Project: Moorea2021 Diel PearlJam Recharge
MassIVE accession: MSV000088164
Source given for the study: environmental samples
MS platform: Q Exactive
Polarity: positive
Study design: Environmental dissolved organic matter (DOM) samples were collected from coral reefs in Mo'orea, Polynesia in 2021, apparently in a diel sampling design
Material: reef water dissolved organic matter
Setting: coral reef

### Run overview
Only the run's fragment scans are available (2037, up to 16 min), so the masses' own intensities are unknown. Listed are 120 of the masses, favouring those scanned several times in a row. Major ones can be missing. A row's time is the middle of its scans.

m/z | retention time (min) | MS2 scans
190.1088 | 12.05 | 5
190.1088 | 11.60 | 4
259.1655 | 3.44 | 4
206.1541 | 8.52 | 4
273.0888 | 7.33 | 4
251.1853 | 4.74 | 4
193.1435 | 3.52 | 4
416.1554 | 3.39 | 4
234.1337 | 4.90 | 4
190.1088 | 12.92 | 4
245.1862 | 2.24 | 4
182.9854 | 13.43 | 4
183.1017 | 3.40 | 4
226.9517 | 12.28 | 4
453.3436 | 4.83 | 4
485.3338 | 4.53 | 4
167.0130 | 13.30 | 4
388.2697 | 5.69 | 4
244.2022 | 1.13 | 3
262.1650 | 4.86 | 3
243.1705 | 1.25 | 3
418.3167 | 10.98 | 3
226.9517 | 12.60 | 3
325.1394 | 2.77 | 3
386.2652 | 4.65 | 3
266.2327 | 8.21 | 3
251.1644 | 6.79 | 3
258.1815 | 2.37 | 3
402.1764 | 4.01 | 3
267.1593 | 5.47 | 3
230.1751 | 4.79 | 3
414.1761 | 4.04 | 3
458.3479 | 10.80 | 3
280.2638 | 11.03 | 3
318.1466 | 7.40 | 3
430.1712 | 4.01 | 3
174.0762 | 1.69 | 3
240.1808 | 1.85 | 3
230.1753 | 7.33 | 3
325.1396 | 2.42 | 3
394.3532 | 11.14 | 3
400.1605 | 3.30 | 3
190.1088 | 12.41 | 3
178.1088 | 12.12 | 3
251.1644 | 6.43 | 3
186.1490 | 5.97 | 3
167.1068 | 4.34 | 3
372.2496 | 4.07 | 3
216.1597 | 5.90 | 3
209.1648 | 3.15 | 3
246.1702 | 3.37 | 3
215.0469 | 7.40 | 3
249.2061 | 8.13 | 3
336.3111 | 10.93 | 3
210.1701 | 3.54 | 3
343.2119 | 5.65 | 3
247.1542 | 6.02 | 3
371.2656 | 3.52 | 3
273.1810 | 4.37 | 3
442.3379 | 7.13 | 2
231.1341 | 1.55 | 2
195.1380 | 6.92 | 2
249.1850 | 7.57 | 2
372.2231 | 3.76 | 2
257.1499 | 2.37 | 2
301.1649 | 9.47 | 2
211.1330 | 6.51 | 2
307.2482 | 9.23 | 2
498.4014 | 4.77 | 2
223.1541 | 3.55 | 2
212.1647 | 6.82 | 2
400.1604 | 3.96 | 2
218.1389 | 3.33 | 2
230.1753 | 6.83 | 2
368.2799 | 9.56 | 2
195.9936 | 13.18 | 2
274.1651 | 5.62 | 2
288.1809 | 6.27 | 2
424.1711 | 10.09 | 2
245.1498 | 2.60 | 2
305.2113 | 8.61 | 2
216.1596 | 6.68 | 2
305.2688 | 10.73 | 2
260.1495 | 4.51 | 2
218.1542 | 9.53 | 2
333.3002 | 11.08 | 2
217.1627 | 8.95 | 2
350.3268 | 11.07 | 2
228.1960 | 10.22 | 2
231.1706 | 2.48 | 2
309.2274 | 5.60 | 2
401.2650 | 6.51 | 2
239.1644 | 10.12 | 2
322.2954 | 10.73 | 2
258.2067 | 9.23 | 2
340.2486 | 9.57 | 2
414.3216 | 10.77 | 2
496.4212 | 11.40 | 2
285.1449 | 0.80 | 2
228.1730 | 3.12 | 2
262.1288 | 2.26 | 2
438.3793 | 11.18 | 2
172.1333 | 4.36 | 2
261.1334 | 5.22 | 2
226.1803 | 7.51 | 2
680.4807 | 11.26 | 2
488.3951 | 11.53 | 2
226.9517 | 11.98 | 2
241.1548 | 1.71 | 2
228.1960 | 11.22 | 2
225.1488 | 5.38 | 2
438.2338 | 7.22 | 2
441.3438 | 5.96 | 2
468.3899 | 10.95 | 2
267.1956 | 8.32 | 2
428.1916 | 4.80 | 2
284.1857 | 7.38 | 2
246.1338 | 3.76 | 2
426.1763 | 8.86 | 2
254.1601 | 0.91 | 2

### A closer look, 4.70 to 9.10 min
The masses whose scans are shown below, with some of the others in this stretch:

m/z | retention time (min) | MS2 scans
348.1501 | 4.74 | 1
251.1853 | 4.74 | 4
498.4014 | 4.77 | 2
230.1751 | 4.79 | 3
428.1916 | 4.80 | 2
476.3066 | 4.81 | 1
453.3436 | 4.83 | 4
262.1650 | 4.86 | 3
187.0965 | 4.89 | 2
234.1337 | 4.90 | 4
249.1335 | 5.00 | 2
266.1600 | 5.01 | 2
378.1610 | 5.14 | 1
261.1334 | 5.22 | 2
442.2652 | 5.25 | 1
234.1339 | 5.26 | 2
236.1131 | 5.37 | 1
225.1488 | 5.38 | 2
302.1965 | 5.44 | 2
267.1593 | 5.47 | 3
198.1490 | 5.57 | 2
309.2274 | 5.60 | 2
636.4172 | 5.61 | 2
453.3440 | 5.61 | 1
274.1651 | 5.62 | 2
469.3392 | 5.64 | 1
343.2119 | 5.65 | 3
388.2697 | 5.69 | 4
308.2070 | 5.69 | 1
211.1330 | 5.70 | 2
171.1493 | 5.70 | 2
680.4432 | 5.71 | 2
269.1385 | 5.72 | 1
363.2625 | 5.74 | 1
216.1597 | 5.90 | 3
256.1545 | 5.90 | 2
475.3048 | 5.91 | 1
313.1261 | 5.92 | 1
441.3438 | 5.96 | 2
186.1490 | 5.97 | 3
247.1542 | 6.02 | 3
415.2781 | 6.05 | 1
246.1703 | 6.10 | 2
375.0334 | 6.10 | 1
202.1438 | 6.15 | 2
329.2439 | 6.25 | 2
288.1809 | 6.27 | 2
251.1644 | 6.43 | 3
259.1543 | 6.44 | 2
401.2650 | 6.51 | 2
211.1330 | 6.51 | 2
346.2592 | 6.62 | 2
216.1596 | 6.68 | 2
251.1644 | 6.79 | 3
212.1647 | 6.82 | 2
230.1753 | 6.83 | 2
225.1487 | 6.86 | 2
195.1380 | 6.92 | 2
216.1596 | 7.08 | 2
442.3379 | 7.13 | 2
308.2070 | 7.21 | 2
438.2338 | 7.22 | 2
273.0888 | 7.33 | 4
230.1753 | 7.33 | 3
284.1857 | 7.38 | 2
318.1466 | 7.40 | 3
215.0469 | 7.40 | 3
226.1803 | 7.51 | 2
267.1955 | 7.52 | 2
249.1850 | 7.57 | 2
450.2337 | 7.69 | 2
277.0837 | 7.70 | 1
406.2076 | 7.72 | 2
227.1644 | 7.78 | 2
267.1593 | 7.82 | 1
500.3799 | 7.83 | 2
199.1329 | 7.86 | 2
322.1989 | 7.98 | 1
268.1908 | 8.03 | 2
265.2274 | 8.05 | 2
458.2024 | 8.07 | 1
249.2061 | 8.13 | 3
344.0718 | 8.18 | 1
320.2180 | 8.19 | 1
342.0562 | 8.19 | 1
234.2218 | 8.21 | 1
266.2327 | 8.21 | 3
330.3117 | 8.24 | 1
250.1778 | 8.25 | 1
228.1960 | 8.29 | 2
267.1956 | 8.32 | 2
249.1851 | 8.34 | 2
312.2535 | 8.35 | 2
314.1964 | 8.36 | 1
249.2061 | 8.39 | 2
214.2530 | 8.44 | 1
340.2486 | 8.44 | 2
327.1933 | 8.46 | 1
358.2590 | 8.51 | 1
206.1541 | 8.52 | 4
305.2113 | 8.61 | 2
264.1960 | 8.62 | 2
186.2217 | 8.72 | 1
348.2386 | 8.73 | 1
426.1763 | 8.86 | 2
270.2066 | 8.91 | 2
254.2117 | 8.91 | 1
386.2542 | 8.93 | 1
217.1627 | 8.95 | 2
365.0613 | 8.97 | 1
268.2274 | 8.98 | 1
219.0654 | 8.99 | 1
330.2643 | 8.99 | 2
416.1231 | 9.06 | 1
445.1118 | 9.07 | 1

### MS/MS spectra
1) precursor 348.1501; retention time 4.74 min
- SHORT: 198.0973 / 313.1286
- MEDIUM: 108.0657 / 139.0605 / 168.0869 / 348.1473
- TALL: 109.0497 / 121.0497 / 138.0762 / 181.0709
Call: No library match. No formula scored well. Neutral losses: C6H12O6 to 168.0869. Low-mass fragments fit 121.0497 C4H9O4+, 109.0497 C3H9O4+, 108.0657 C3H10NO3+.

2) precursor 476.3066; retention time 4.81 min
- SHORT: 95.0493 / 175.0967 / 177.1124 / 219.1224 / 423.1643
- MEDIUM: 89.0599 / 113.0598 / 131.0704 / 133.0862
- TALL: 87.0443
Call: Likely decaethylene glycol, OCCOCCOCCOCCOCCOCCOCCOCCOCCOCCO (C20H42O11, [M+NH4]+). Confidence 0.71. Likely class: Organooxygen compounds.
Possible structures for C20H42O11 [M+NH4]+ (probability):
  decaethylene glycol, OCCOCCOCCOCCOCCOCCOCCOCCOCCOCCO: 0.71
  COC(COCCOCCOCCOCCOCCOCCOCCOCCO)OC: 0.03
  something else: 0.26
Assigned peaks:
  87.0443 C4H7O2+
  89.0599 C4H9O2+ (*CCOCCO)
  95.0493 C6H7O+
  113.0598 C6H9O2+
  131.0704 C6H11O3+
  133.0862 C6H13O3+ (*CCOCCOCCO)
  175.0967 C8H15O4+
  177.1124 C8H17O4+ (*CCOCCOCCOCCO)
  219.1224 C10H19O5+

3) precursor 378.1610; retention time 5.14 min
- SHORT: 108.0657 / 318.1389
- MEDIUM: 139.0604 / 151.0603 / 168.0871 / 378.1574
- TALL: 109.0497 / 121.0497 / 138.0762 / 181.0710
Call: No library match. No formula scored well. Neutral losses: C2H4O2 to 318.1389. Low-mass fragments fit 151.0603 C5H11O5+, 121.0497 C4H9O4+, 109.0497 C3H9O4+, 108.0657 C3H10NO3+.

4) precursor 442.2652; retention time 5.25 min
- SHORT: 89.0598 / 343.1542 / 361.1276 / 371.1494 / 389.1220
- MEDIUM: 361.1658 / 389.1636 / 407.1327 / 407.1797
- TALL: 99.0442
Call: [M+NH4]+ of C19H36O10; a weak lead is C=CC(=O)OCCOCCOCCOCCOCCOCCOCCOCCO or something close to it. Much of the strong signal is not assigned to this ion.

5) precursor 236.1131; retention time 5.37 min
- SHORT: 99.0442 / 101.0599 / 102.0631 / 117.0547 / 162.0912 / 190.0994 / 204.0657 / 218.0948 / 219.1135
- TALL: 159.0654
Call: Likely triacetin, CC(=O)OCC(COC(C)=O)OC(C)=O (C9H14O6, [M+NH4]+). Confidence 0.71.
Possible structures for C9H14O6 [M+NH4]+ (probability):
  triacetin, CC(=O)OCC(COC(C)=O)OC(C)=O: 0.71
  1,1-diacetyloxypropan-2-yl acetate, CC(=O)OC(C)C(OC(C)=O)OC(C)=O: 0.10
  something else: 0.19
Assigned peaks:
  159.0654 C7H11O4+ (C2H7NO2 lost)

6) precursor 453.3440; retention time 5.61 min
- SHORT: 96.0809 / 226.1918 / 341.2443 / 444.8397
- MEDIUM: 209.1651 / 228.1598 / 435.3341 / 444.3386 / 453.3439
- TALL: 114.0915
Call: [M+H]+ of C24H44N4O4; best candidate, uncertain: O=C1CCCCCNC(=O)CCCCCNC(=O)CCCCCNC(=O)CCCCCN1. Confidence 0.55.
Possible structures for C24H44N4O4 [M+H]+ (probability):
  O=C1CCCCCNC(=O)CCCCCNC(=O)CCCCCNC(=O)CCCCCN1: 0.55
  something else: 0.45
Assigned peaks:
  96.0809 C6H10N+
  114.0915 C6H12NO+
  209.1651 C12H21N2O+
  226.1918 C12H24N3O+
  228.1598 C12H22NO3+
  341.2443 C18H33N2O4+ (C6H12N2 lost)
  435.3341 C24H43N4O3+ (H2O lost)
  453.3439 C24H45N4O4+ precursor

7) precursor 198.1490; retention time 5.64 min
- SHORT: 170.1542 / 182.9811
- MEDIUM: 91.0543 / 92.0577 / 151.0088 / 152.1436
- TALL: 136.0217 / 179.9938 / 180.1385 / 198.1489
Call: Ion formula C11H20NO2+; adduct and structure open.

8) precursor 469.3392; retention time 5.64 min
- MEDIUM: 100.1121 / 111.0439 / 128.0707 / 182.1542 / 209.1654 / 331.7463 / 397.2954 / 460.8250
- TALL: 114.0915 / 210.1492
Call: Likely formula C24H44N4O5 ([M+H]+, ion C24H45N4O5+). Confidence 0.80.
Assigned peaks:
  100.1121 C6H14N+
  111.0439 C6H7O2+
  114.0915 C6H12NO+
  128.0707 C6H10NO2+
  182.1542 C11H20NO+
  209.1654 C12H21N2O+
  210.1492 C12H20NO2+

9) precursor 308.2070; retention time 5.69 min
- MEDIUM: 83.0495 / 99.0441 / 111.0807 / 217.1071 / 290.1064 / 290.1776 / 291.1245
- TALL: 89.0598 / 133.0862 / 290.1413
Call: Likely formula C14H26O6 ([M+NH4]+, ion C14H30NO6+). A better scan would help confirm this. Confidence 0.92.
Assigned peaks:
  83.0495 C5H7O+
  89.0598 C4H9O2+
  99.0441 C5H7O2+
  111.0807 C7H11O+
  133.0862 C6H13O3+ (C8H17NO3 lost)

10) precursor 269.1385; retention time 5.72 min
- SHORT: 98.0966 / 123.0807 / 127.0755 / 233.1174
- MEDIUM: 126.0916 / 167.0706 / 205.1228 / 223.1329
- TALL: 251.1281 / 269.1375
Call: Likely formula C14H20O5 ([M+H]+, ion C14H21O5+). Confidence 0.85.
Assigned peaks:
  123.0807 C8H11O+ (C6H10O4 lost)
  127.0755 C7H11O2+ (C7H10O3 lost)
  167.0706 C9H11O3+ (C5H10O2 lost)
  205.1228 C13H17O2+ (CH2O2 + H2O lost)
  223.1329 C13H19O3+ (CH2O2 lost)
  233.1174 C14H17O3+ (2 H2O lost)
  251.1281 C14H19O4+ (H2O lost)
  269.1375 C14H21O5+ precursor

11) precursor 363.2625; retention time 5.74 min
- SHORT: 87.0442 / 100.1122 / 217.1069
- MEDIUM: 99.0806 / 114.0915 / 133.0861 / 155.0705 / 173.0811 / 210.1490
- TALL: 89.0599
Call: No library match. No formula scored well. Low-mass fragments fit 155.0705 C8H11O3+, 133.0861 C6H13O3+, 114.0915 C6H12NO+, 100.1122 C6H14N+, 99.0806 C6H11O+, 89.0599 C4H9O2+, 87.0442 C4H7O2+. Often a marker: 133.0861 (polyethylene glycol unit), 89.0599 (polyethylene glycol unit); isomers are possible.

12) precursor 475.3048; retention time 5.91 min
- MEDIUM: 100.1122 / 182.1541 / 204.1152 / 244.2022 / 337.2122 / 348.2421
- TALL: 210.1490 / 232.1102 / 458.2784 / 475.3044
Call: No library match. Formula candidates: C22H44N4O5P+, score 0.76; C27H40N4NaO2+, score 0.13. Under C22H44N4O5P+: assigned ions: 458.2784 C22H41N3O5P+, 348.2421 C16H35N3O3P+, 244.2022 C12H26N3O2+, 232.1102 C10H19NO3P+, 210.1490 C12H20NO2+, 182.1541 C11H20NO+, 100.1122 C6H14N+. Neutral losses: NH3 to 458.2784.

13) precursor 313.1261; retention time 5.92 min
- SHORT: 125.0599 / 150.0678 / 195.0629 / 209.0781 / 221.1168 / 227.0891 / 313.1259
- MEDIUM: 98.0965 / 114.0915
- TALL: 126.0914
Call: Ion formula C13H22NaO7+; adduct and structure open. This ion alone may not settle the call. Much of the strong signal is not assigned to this ion.

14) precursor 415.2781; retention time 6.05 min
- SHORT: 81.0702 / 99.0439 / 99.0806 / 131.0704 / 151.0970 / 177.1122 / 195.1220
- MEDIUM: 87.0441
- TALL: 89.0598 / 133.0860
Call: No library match. No formula scored well. Low-mass fragments fit 151.0970 C6H15O4+, 133.0860 C6H13O3+, 131.0704 C6H11O3+, 99.0806 C6H11O+, 99.0439 C5H7O2+, 89.0598 C4H9O2+, 87.0441 C4H7O2+, 81.0702 C6H9+. Often a marker: 133.0860 (polyethylene glycol unit), 89.0598 (polyethylene glycol unit); isomers are possible.

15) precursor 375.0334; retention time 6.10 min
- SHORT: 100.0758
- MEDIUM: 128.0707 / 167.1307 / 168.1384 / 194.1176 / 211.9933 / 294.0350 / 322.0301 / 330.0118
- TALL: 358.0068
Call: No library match. Formula candidates: C15H17Cl2N2O3S+, score 0.64. If right, neutral C15H16Cl2N2O3S, [M+H]+. Under C15H17Cl2N2O3S+: fragments: 358.0068 C15H14Cl2NO3S+, 330.0118 C14H14Cl2NO2S+, 294.0350 C14H13ClNO2S+, 211.9933 C9H7ClNOS+, 194.1176 C11H16NO2+, 128.0707 C6H10NO2+, 100.0758 C5H10NO+. Neutral losses: NH3 to 358.0068, CH3NO to 330.0118.

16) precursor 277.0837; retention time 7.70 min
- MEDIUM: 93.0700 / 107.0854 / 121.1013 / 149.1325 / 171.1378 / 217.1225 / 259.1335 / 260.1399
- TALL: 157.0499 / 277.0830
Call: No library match. No formula scored well. Low-mass fragments fit 157.0499 C7H9O4+, 121.1013 C9H13+, 107.0854 C8H11+, 93.0700 C7H9+.

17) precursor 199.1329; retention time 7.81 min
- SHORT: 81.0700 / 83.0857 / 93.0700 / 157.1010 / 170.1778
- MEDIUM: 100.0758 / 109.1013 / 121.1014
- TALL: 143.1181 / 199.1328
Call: Likely formula C11H18O3 ([M+H]+, ion C11H19O3+).

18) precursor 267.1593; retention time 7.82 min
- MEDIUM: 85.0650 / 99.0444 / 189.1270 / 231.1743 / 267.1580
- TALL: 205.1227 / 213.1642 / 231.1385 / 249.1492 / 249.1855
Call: Ion formula C15H23O4+; adduct and structure open. Confidence 1.00.
Assigned peaks:
  85.0650 C5H9O+ (C10H14O3 lost)
  99.0444 C5H7O2+ (C10H16O2 lost)
  189.1270 C13H17O+ (C2H6O3 lost)
  205.1227 C13H17O2+ (C2H6O2 lost)
  231.1385 C15H19O2+ (2 H2O lost)
  249.1492 C15H21O3+ (H2O lost)
  267.1580 C15H23O4+ precursor

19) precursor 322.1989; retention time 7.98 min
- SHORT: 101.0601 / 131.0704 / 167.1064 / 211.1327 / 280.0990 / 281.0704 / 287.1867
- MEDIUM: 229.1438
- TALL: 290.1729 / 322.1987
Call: Ion formula probably C16H29NNaO4+. Confidence 0.55.
Assigned peaks:
  101.0601 C5H9O2+
  131.0704 C6H11O3+ (C10H18NNaO lost)
  229.1438 C12H21O4+ (C4H8NNa lost)
  290.1729 C15H25NNaO3+ (CH4O lost)
  322.1987 C16H29NNaO4+ precursor

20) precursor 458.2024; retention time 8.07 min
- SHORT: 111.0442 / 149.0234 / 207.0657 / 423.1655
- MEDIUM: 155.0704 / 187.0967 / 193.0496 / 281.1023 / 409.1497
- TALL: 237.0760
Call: Likely formula C21H28O10 ([M+NH4]+, ion C21H32NO10+). Confidence 0.87.
Assigned peaks:
  111.0442 C6H7O2+
  149.0234 C8H5O3+
  155.0704 C8H11O3+
  187.0967 C9H15O4+
  193.0496 C10H9O4+
  207.0657 C11H11O4+
  237.0760 C12H13O5+
  281.1023 C14H17O6+ (C7H15NO4 lost)
  409.1497 C20H25O9+
  423.1655 C21H27O9+ (H2O + NH3 lost)

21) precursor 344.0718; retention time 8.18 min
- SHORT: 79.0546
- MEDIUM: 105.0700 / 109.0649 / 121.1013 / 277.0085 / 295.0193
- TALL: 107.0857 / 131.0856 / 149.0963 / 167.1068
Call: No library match. Formula candidates: C15H19ClNO4S+, score 0.09. Low-mass fragments fit 131.0856 C10H11+, 121.1013 C9H13+, 109.0649 C7H9O+, 107.0857 C8H11+, 105.0700 C8H9+, 79.0546 C6H7+.

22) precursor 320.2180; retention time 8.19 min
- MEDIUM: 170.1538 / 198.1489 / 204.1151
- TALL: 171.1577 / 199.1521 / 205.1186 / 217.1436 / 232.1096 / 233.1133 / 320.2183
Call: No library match. No formula scored well. Low-mass fragments fit 170.1538 C10H20NO+.

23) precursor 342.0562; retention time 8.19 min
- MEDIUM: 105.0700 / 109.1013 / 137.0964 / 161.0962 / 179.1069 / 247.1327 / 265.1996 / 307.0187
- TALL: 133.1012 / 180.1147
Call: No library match. Formula candidates: C15H17ClNO4S+, score 0.19. Neutral losses: H2O + NH3 to 307.0187. Low-mass fragments fit 137.0964 C9H13O+, 133.1012 C10H13+, 109.1013 C8H13+, 105.0700 C8H9+.

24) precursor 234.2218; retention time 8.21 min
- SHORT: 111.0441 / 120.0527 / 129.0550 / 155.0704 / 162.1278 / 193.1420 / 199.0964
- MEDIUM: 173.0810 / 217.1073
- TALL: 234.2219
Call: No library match. No formula scored well. Low-mass fragments fit 162.1278 C11H16N+.

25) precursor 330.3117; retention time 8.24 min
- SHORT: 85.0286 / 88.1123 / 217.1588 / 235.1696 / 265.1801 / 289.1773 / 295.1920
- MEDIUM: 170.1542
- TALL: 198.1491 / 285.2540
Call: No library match. No formula scored well. Neutral losses: C2H7N to 285.2540. Low-mass fragments fit 170.1542 C10H20NO+, 88.1123 C5H14N+.

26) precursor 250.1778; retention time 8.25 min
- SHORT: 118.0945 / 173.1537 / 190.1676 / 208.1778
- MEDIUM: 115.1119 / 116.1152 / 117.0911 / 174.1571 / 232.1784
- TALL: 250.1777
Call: Ion formula C13H25NNaO2+; adduct and structure open. This ion alone may not settle the call.

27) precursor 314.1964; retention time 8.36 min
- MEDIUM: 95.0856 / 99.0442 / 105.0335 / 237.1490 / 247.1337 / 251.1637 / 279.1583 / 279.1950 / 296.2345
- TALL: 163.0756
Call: Likely formula C16H24O5 ([M+NH4]+, ion C16H28NO5+). Confidence 0.83.
Assigned peaks:
  95.0856 C7H11+
  99.0442 C5H7O2+
  105.0335 C7H5O+
  163.0756 C10H11O2+
  237.1490 C14H21O3+ (C2H7NO2 lost)
  247.1337 C15H19O3+
  251.1637 C15H23O3+ (CH5NO2 lost)

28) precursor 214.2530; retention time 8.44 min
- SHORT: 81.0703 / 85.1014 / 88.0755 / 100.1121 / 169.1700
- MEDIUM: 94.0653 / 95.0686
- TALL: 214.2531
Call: Ion formula C14H32N+; adduct and structure open.

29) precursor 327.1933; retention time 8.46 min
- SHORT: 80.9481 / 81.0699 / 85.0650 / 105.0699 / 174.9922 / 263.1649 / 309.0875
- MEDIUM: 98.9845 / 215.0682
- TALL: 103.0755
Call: Likely formula C14H31O6P ([M+H]+, ion C14H32O6P+). Confidence 0.83.
Assigned peaks:
  81.0699 C6H9+
  98.9845 H4O4P+
  103.0755 C5H11O2+
  105.0699 C8H9+
  215.0682 C6H16O6P+ (C8H16 lost)

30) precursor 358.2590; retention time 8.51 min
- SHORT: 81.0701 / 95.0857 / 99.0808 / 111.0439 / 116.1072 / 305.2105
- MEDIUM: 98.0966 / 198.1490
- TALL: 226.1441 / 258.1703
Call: Ion formula probably C19H36NO5+. Confidence 0.71.
Assigned peaks:
  81.0701 C6H9+
  98.0966 C6H12N+
  99.0808 C6H11O+
  116.1072 C6H14NO+
  198.1490 C11H20NO2+ (C8H16O3 lost)
  226.1441 C12H20NO3+ (C7H16O2 lost)
  258.1703 C13H24NO4+ (C6H12O lost)
  305.2105 C19H29O3+ (2 H2O + NH3 lost)

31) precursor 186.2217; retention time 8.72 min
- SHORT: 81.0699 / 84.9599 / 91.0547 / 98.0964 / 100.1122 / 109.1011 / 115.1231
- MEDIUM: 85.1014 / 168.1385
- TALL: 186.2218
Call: Ion formula C12H28N+; adduct and structure open.

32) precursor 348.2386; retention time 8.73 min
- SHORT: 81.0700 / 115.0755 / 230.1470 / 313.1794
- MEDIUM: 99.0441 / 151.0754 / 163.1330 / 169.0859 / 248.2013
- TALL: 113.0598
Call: Ion formula probably C17H34NO6+. Confidence 0.51.
Assigned peaks:
  81.0700 C6H9+
  99.0441 C5H7O2+
  113.0598 C6H9O2+
  115.0755 C6H11O2+
  151.0754 C9H11O2+
  163.1330 C8H19O3+ (C9H15NO3 lost)
  169.0859 C9H13O3+
  248.2013 C16H26NO+

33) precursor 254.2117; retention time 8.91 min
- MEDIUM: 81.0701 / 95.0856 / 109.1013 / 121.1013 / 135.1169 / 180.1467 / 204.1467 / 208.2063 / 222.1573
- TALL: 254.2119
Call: Ion formula probably C15H28NO2+. Confidence 0.67.
Assigned peaks:
  81.0701 C6H9+ (C9H19NO2 lost)
  95.0856 C7H11+ (C8H17NO2 lost)
  109.1013 C8H13+ (C7H15NO2 lost)
  121.1013 C9H13+ (C6H15NO2 lost)
  135.1169 C10H15+ (C5H13NO2 lost)
  208.2063 C14H26N+ (CH2O2 lost)
  254.2119 C15H28NO2+ precursor

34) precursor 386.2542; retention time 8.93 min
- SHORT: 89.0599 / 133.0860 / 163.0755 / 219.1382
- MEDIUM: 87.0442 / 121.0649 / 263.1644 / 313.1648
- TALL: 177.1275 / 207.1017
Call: Likely Cc1cc(CCC(=O)OCCOCCOCCO)cc(C(C)(C)C)c1O (C20H32O6, [M+NH4]+). Confidence 0.80. Likely class: Benzene and substituted derivatives.
Possible structures for C20H32O6 [M+NH4]+ (probability):
  Cc1cc(CCC(=O)OCCOCCOCCO)cc(C(C)(C)C)c1O: 0.80
  something else: 0.20
Assigned peaks:
  87.0442 C4H7O2+
  121.0649 C8H9O+
  163.0755 C10H11O2+
  177.1275 C12H17O+ (*Cc1cc(C)c(O)c(C(C)(C)C)c1)
  207.1017 C12H15O3+
  313.1648 C16H25O6+ (*c1cc(CCC(=O)OCCOCCOCCO)cc(C)c1O)

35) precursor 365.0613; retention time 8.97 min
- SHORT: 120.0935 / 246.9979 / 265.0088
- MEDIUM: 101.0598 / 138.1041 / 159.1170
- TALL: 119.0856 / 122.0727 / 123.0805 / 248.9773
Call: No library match. Formula candidates: C18H18ClO4S+, score 0.25; C15H18BrN4O2+, score 0.14; C19H18KO3S+, score 0.09. Low-mass fragments fit 159.1170 C12H15+, 123.0805 C8H11O+, 119.0856 C9H11+, 101.0598 C5H9O2+.

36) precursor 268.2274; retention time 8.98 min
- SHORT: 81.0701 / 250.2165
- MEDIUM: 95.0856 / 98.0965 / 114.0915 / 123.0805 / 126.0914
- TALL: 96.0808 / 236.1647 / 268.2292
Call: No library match. No formula scored well. Neutral losses: H2O to 250.2165. Low-mass fragments fit 126.0914 C7H12NO+, 123.0805 C8H11O+, 114.0915 C6H12NO+, 98.0965 C6H12N+, 96.0808 C6H10N+, 95.0856 C7H11+, 81.0701 C6H9+.

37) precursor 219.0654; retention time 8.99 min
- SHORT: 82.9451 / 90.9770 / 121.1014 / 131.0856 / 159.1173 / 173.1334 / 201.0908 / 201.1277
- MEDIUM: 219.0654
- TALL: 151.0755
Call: Ion formula probably C12H11O4+. Confidence 0.77.
Assigned peaks:
  131.0856 C10H11+ (C2O4 lost)
  219.0654 C12H11O4+ precursor

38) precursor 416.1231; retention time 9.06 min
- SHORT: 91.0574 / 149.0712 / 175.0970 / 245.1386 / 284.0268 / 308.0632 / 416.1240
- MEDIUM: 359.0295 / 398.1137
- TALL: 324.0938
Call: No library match. No formula scored well. Neutral losses: H2O to 398.1137.

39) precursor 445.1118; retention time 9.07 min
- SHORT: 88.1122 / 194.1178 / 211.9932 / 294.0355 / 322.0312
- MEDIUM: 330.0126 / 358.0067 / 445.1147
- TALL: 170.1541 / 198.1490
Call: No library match. No formula scored well. Low-mass fragments fit 170.1541 C10H20NO+, 88.1122 C5H14N+.

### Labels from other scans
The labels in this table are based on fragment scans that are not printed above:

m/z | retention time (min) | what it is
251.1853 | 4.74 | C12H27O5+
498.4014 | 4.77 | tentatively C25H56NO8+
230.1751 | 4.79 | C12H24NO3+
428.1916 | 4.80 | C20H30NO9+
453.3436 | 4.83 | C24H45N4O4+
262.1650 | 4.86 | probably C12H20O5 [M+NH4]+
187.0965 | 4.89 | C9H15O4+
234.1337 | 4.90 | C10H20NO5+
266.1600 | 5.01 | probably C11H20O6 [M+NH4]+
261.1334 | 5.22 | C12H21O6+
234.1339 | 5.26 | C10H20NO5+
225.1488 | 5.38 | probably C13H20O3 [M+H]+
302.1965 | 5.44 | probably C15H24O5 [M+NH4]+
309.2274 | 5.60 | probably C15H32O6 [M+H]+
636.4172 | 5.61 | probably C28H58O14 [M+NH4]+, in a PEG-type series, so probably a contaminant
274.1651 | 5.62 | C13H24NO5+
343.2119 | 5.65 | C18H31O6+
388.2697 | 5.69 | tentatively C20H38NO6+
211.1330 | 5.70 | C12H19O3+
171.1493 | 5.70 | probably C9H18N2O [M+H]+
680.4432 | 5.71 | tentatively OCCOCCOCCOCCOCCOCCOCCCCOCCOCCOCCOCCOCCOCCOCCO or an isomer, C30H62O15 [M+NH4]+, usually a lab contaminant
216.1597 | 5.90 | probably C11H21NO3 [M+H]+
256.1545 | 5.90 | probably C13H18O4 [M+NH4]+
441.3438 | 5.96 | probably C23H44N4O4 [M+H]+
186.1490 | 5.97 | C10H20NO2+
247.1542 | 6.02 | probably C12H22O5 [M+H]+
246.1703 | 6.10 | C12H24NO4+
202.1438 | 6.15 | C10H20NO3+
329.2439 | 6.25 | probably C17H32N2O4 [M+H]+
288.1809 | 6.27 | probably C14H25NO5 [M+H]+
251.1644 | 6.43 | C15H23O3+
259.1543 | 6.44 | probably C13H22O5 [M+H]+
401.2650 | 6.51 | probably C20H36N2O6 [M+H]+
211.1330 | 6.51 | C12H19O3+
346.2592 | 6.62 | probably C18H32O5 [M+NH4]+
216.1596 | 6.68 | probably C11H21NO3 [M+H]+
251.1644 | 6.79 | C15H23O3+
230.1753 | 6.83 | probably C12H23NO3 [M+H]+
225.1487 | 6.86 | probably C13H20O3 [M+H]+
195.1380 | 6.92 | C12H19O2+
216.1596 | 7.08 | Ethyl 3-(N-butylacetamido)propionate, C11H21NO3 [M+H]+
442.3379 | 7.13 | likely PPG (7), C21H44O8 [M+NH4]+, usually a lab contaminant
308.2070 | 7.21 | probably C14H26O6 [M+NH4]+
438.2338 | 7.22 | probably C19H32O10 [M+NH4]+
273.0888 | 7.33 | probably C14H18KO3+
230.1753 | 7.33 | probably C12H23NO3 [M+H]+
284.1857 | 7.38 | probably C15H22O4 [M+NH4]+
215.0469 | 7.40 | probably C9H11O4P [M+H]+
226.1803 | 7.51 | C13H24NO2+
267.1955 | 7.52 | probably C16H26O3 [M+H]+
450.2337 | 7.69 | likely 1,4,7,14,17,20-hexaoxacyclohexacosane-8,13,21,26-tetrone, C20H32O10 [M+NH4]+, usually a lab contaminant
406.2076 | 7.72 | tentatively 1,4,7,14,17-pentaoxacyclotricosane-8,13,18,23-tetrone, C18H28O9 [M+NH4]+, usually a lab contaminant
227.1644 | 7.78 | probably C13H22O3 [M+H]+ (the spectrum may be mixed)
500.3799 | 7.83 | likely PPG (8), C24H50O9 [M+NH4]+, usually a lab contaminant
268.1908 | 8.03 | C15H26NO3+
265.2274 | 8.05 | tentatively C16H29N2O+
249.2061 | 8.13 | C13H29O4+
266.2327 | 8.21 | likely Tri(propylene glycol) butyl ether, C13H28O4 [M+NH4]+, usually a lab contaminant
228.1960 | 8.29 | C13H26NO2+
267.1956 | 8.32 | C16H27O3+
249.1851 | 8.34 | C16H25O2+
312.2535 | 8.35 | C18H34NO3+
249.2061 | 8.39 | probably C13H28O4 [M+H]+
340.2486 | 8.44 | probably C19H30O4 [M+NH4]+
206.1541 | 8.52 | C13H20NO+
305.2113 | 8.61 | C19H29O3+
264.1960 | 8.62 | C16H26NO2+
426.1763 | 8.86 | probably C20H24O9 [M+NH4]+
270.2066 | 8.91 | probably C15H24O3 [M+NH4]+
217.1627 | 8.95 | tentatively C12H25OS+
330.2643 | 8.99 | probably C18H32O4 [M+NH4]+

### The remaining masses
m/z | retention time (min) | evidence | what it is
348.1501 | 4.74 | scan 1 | unassigned
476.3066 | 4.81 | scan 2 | likely decaethylene glycol, C20H42O11 [M+NH4]+, usually a lab contaminant
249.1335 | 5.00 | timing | probably [M+H]+ of the molecule that gives 266.1600 (C11H20O6)
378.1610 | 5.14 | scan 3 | unassigned
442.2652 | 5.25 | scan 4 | tentatively C=CC(=O)OCCOCCOCCOCCOCCOCCOCCOCCO or an isomer, C19H36O10 [M+NH4]+ (the spectrum may be mixed), usually a lab contaminant
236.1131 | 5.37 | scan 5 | likely triacetin, C9H14O6 [M+NH4]+
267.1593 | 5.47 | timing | probably [M+H-H2O]+ of the molecule that gives 302.1965 (C15H24O5)
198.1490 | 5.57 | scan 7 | probably C11H20NO2+
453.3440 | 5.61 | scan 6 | tentatively O=C1CCCCCNC(=O)CCCCCNC(=O)CCCCCNC(=O)CCCCCN1, C24H44N4O4 [M+H]+, usually a lab contaminant
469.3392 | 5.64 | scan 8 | probably C24H44N4O5 [M+H]+
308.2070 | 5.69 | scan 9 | probably C14H26O6 [M+NH4]+
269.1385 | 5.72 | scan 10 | probably C14H20O5 [M+H]+
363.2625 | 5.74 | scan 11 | unassigned
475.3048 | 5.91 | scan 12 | unassigned
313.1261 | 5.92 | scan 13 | probably C13H22NaO7+ (the spectrum may be mixed)
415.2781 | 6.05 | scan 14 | unassigned
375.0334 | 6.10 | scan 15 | unassigned
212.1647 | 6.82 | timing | probably [M+H-H2O]+ of the molecule that gives 230.1753 (C12H23NO3)
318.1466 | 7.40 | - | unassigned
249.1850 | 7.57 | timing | probably [M+H-H2O]+ of the molecule that gives 267.1955 (C16H26O3)
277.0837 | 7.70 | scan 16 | unassigned
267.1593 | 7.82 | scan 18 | C15H23O4+
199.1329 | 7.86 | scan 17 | probably C11H18O3 [M+H]+
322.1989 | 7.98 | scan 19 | tentatively C16H29NNaO4+
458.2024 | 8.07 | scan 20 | probably C21H28O10 [M+NH4]+
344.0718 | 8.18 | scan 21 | unassigned
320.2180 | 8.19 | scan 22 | unassigned
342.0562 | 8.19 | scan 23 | unassigned
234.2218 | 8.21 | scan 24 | unassigned
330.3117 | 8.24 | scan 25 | unassigned
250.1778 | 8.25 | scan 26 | probably C13H25NNaO2+
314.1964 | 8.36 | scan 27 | probably C16H24O5 [M+NH4]+
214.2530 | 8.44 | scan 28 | probably C14H32N+
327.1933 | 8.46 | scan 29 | probably C14H31O6P [M+H]+
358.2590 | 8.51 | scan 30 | tentatively C19H36NO5+
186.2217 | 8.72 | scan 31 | probably C12H28N+
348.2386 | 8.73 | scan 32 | tentatively C17H34NO6+
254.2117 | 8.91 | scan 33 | tentatively C15H28NO2+
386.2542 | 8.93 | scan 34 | likely Cc1cc(CCC(=O)OCCOCCOCCO)cc(C(C)(C)C)c1O, C20H32O6 [M+NH4]+, usually a lab contaminant
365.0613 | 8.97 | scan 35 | unassigned
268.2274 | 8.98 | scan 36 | unassigned
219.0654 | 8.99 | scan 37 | tentatively C12H11O4+
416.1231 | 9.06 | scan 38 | unassigned
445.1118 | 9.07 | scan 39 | unassigned

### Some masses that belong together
- At 5.01 min, 2 masses probably come from one molecule, C11H20O6: 266.1600 [M+NH4]+ and 249.1335 [M+H]+.
- At 5.44 min, 2 masses probably come from one molecule, C15H24O5: 302.1965 [M+NH4]+ and 267.1593 [M+H-H2O]+.
- At 6.83 min, 2 masses probably come from one molecule, C12H23NO3: 230.1753 [M+H]+ and 212.1647 [M+H-H2O]+.
- At 7.52 min, 2 masses probably come from one molecule, C16H26O3: 267.1955 [M+H]+ and 249.1850 [M+H-H2O]+.